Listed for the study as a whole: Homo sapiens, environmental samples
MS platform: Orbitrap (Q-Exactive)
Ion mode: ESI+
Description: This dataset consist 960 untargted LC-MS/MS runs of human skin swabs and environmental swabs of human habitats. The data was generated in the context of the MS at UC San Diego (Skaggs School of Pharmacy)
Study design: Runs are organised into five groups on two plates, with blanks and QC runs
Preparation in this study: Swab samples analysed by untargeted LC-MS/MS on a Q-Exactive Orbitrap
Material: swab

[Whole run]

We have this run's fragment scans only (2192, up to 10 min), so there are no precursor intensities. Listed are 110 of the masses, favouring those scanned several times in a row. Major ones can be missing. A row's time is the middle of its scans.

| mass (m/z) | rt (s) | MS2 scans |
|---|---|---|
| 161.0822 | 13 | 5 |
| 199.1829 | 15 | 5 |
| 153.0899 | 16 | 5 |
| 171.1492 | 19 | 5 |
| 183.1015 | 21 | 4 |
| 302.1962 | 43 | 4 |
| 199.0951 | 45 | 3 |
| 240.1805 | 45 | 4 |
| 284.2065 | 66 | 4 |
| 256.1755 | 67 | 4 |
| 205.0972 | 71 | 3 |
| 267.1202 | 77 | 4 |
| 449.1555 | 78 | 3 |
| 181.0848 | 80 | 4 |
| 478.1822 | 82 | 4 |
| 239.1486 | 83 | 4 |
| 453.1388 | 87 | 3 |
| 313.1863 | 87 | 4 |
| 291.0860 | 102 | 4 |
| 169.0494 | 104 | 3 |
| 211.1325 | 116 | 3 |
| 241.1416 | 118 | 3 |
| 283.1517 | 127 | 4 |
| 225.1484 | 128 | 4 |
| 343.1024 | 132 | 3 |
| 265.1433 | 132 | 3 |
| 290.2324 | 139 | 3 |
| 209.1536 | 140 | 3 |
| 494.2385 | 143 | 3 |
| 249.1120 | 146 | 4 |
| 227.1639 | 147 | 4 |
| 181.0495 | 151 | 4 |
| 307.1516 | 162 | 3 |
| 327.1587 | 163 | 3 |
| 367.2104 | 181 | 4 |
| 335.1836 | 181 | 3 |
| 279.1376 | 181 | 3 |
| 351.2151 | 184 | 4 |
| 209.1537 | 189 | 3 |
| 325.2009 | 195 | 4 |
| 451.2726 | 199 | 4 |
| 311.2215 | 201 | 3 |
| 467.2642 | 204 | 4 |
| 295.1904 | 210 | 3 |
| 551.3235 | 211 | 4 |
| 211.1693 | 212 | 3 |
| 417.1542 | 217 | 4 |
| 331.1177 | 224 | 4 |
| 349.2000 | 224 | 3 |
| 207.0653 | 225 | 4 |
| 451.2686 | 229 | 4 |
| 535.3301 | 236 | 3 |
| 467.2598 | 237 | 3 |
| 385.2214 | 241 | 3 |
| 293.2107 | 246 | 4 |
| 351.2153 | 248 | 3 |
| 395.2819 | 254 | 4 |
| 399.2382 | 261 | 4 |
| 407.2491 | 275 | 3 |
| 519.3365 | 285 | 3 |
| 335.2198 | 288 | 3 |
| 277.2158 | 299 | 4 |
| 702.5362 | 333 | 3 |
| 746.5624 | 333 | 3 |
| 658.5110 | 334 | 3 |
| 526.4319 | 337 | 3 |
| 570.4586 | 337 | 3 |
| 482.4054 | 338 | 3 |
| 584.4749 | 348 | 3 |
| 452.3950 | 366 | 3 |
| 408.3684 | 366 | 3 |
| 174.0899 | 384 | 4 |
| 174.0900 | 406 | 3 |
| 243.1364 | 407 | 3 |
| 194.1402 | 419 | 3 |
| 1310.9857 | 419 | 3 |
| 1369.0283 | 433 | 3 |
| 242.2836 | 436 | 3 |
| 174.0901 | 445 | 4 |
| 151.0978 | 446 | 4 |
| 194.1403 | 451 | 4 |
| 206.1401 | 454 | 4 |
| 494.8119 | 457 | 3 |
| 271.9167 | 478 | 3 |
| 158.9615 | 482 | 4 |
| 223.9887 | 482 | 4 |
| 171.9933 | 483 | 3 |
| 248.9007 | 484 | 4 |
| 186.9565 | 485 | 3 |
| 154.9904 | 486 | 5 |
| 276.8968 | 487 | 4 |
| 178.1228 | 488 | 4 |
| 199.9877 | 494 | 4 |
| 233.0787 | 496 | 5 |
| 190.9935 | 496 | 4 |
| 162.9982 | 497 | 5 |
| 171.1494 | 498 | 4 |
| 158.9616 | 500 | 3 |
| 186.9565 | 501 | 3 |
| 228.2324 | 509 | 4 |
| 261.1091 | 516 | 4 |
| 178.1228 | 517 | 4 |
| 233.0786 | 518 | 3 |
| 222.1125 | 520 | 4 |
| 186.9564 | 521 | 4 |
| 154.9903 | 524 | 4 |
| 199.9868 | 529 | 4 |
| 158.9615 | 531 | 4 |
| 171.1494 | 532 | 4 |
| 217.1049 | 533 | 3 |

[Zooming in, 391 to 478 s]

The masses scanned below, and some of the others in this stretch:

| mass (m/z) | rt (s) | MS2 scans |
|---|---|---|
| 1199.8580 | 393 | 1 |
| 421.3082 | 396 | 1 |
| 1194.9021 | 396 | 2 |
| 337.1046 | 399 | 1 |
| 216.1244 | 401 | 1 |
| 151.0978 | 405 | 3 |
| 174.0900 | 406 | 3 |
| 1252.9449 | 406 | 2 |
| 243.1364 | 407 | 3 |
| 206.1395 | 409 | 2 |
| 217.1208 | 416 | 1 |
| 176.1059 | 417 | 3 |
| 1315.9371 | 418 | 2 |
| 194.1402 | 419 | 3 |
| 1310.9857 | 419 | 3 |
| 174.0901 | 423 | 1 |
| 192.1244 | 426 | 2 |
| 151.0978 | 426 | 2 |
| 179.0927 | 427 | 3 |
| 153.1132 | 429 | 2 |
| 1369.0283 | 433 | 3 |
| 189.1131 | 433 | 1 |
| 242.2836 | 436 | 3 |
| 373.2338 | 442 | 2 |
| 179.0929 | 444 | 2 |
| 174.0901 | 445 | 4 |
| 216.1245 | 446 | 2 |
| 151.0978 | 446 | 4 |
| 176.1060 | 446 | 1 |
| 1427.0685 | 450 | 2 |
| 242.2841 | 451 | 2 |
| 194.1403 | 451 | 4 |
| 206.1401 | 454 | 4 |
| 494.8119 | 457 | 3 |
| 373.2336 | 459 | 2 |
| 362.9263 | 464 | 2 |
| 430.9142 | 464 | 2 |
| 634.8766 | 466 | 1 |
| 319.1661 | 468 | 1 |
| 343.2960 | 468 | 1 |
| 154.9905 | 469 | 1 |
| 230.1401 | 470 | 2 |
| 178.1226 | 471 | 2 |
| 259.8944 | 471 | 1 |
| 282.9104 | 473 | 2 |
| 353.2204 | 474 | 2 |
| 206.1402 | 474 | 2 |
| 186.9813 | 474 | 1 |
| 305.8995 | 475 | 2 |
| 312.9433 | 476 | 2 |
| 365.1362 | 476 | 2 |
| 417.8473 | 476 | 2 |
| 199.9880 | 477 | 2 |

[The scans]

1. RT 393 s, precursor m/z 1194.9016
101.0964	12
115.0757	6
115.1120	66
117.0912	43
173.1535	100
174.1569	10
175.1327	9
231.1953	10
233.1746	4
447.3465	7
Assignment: Fragments with one fitting formula: 173.1535 C10H21O2+, 117.0912 C6H13O2+, 115.1120 C7H15O+, 115.0757 C6H11O2+, 101.0964 C6H13O+. Formula: undetermined. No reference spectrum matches.

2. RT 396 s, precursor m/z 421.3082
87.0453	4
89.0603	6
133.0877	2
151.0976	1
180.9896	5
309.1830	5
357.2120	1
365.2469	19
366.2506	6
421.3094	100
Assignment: Losses from the precursor: C4H8 to 365.2469. Fragments with one fitting formula: 89.0603 C4H9O2+. Commonly read as 89.0603 (polyethylene glycol unit), though other structures fit. Formula: undetermined. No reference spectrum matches.

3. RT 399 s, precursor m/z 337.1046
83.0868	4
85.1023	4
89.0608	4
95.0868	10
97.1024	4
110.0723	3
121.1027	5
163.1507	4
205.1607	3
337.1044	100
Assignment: Ion formula probably C18H18NaO5+.

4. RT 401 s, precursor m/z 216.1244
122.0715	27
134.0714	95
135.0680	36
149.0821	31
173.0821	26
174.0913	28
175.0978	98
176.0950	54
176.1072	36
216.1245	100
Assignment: Ion formula probably C11H14N5+. The call may need more than this one scan.
Peaks:
- 216.1245: C11H14N5+ (precursor)
- 175.0978: C9H11N4+
- 173.0821: C9H9N4+
- 149.0821: C7H9N4+
- 134.0714: C7H8N3+
- 122.0715: C6H8N3+

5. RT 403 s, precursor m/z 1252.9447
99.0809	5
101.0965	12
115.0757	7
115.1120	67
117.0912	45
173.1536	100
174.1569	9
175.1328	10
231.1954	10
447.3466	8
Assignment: Fragments with one fitting formula: 173.1536 C10H21O2+, 117.0912 C6H13O2+, 115.1120 C7H15O+, 115.0757 C6H11O2+, 101.0965 C6H13O+. Formula: undetermined. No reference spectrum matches.

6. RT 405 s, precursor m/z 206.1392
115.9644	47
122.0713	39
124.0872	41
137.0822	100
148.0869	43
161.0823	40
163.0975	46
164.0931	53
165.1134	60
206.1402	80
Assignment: Ion formula probably C10H16N5+.
Peaks:
- 206.1402: C10H16N5+ (precursor)
- 165.1134: C8H13N4+
- 164.0931: C7H10N5+
- 163.0975: C8H11N4+
- 161.0823: C8H9N4+
- 148.0869: C8H10N3+
- 137.0822: C6H9N4+
- 124.0872: C6H10N3+
- 122.0713: C6H8N3+

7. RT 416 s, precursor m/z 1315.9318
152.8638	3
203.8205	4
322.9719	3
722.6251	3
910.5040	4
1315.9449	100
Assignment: Ion formula probably C68H123N12O13+.

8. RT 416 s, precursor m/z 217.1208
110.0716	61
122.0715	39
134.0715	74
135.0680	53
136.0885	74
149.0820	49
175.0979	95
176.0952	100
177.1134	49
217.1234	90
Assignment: Fragments with one fitting formula: 149.0820 C7H9N4+, 134.0715 C7H8N3+, 122.0715 C6H8N3+, 110.0716 C5H8N3+. Commonly read as 110.0716 (histidine immonium), though other structures fit. Formula: undetermined. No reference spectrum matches.

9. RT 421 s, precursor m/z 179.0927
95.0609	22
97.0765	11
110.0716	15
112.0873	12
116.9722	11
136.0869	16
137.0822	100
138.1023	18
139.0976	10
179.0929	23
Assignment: Likely formula C8H10N4O ([M+H]+, ion C8H11N4O+).
Peaks:
- 179.0929: C8H11N4O+ (precursor)
- 137.0822: C6H9N4+
- 136.0869: C7H10N3+
- 112.0873: C5H10N3+
- 110.0716: C5H8N3+
- 97.0765: C5H9N2+
- 95.0609: C5H7N2+

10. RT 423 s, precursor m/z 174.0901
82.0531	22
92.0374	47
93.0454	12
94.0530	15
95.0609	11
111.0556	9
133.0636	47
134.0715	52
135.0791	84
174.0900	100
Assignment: Fragments with one fitting formula: 134.0715 C7H8N3+. Formula: undetermined. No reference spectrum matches.

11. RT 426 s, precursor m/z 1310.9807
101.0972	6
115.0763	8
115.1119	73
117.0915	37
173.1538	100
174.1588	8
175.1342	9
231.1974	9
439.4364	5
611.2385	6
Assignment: Fragments with one fitting formula: 173.1538 C10H21O2+, 117.0915 C6H13O2+, 115.1119 C7H15O+. Formula: undetermined. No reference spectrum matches.

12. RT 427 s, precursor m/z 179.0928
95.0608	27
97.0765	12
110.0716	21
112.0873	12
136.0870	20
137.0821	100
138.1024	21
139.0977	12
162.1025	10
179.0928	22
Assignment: Likely formula C8H10N4O ([M+H]+, ion C8H11N4O+).
Peaks:
- 179.0928: C8H11N4O+ (precursor)
- 137.0821: C6H9N4+
- 136.0870: C7H10N3+
- 112.0873: C5H10N3+
- 110.0716: C5H8N3+
- 97.0765: C5H9N2+
- 95.0608: C5H7N2+

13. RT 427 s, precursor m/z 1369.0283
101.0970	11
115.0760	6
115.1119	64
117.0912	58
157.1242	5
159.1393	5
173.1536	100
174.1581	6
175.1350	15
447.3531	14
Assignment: Fragments with one fitting formula: 173.1536 C10H21O2+, 117.0912 C6H13O2+, 115.1119 C7H15O+, 115.0760 C6H11O2+. Formula: undetermined. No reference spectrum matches.

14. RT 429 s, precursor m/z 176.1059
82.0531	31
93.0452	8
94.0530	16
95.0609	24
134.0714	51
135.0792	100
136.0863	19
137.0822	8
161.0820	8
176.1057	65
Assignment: Fragments with one fitting formula: 137.0822 C6H9N4+, 134.0714 C7H8N3+. Formula: undetermined. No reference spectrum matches.

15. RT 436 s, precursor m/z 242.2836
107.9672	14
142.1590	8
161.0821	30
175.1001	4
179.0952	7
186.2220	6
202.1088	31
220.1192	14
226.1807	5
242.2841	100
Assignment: Ion formula probably C16H36N+.

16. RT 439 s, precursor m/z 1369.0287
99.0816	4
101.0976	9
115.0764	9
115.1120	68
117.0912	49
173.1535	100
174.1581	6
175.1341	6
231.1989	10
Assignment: Fragments with one fitting formula: 173.1535 C10H21O2+, 117.0912 C6H13O2+, 115.1120 C7H15O+. Formula: undetermined. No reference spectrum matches.

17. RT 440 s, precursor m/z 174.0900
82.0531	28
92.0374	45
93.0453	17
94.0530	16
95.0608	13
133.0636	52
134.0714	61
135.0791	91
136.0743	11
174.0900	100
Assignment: Fragments with one fitting formula: 134.0714 C7H8N3+. Formula: undetermined. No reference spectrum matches.

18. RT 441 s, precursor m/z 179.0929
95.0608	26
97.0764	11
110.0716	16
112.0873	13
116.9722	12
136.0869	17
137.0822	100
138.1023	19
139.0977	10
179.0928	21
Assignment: Likely formula C8H10N4O ([M+H]+, ion C8H11N4O+).
Peaks:
- 179.0928: C8H11N4O+ (precursor)
- 137.0822: C6H9N4+
- 136.0869: C7H10N3+
- 112.0873: C5H10N3+
- 110.0716: C5H8N3+
- 97.0764: C5H9N2+
- 95.0608: C5H7N2+

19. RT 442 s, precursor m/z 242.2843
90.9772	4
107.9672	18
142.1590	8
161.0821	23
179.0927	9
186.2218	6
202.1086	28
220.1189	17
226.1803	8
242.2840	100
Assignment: Ion formula probably C16H36N+.

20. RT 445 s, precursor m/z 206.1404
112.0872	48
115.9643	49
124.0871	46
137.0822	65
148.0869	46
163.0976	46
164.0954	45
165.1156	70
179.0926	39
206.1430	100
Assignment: Fragments with one fitting formula: 148.0869 C8H10N3+, 137.0822 C6H9N4+, 124.0871 C6H10N3+, 112.0872 C5H10N3+. Formula: undetermined. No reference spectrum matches.

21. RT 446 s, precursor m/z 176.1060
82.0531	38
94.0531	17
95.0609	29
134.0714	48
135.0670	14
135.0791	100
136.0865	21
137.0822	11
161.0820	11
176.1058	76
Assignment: Fragments with one fitting formula: 137.0822 C6H9N4+, 136.0865 C7H10N3+, 135.0670 C6H7N4+, 134.0714 C7H8N3+. Formula: undetermined. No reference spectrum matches.

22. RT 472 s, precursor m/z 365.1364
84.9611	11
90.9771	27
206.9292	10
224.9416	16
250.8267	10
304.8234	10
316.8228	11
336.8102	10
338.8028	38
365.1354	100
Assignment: Ion formula C20H22NaO5+; adduct and structure open. This ion alone may not settle the call. Some main peaks are unassigned, so the spectrum may be mixed.

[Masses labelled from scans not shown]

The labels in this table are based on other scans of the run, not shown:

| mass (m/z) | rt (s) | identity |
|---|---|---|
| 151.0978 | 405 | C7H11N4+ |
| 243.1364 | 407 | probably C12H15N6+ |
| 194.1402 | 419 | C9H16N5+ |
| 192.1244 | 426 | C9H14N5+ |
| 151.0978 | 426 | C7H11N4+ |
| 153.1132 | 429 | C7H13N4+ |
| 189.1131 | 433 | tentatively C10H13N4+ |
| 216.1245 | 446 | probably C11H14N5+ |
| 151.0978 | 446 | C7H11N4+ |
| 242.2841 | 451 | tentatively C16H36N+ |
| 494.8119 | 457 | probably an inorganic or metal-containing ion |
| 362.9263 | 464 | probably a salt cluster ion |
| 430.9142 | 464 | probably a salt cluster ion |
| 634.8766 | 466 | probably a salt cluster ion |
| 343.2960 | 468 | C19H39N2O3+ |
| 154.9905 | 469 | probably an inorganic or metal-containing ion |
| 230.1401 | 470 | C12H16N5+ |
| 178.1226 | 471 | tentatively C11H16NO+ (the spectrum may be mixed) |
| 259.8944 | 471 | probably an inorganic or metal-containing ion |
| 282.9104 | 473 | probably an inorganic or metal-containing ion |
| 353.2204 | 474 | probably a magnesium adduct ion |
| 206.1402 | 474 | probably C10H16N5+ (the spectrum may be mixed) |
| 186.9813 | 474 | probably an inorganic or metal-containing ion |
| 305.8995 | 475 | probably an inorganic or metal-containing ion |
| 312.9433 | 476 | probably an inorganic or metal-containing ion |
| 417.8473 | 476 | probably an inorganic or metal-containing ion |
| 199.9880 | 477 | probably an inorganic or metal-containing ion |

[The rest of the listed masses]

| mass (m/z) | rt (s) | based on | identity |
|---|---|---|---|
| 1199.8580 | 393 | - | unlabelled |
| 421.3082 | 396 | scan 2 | unlabelled |
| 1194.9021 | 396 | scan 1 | unlabelled |
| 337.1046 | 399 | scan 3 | tentatively C18H18NaO5+ |
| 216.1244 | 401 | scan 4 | tentatively C11H14N5+ |
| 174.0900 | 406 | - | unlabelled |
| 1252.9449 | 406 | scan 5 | unlabelled |
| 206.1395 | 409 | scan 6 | tentatively C10H16N5+ |
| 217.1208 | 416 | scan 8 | unlabelled |
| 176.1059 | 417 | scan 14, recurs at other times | unlabelled (perhaps background, or a peak's tail) |
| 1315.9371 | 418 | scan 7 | tentatively C68H123N12O13+ |
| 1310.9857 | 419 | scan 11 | unlabelled |
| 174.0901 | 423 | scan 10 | unlabelled |
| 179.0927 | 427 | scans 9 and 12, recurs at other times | probably C8H10N4O [M+H]+ (perhaps background, or a peak's tail) |
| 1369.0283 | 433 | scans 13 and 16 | unlabelled |
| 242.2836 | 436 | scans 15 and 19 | tentatively C16H36N+ |
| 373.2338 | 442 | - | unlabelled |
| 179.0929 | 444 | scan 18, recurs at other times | probably C8H10N4O [M+H]+ (perhaps background, or a peak's tail) |
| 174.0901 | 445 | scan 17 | unlabelled |
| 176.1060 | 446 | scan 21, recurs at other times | unlabelled (perhaps background, or a peak's tail) |
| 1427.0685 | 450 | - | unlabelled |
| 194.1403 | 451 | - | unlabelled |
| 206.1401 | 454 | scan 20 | unlabelled |
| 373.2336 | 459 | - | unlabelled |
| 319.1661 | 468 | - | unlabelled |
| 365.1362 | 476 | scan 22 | probably C20H22NaO5+ (the spectrum may be mixed) |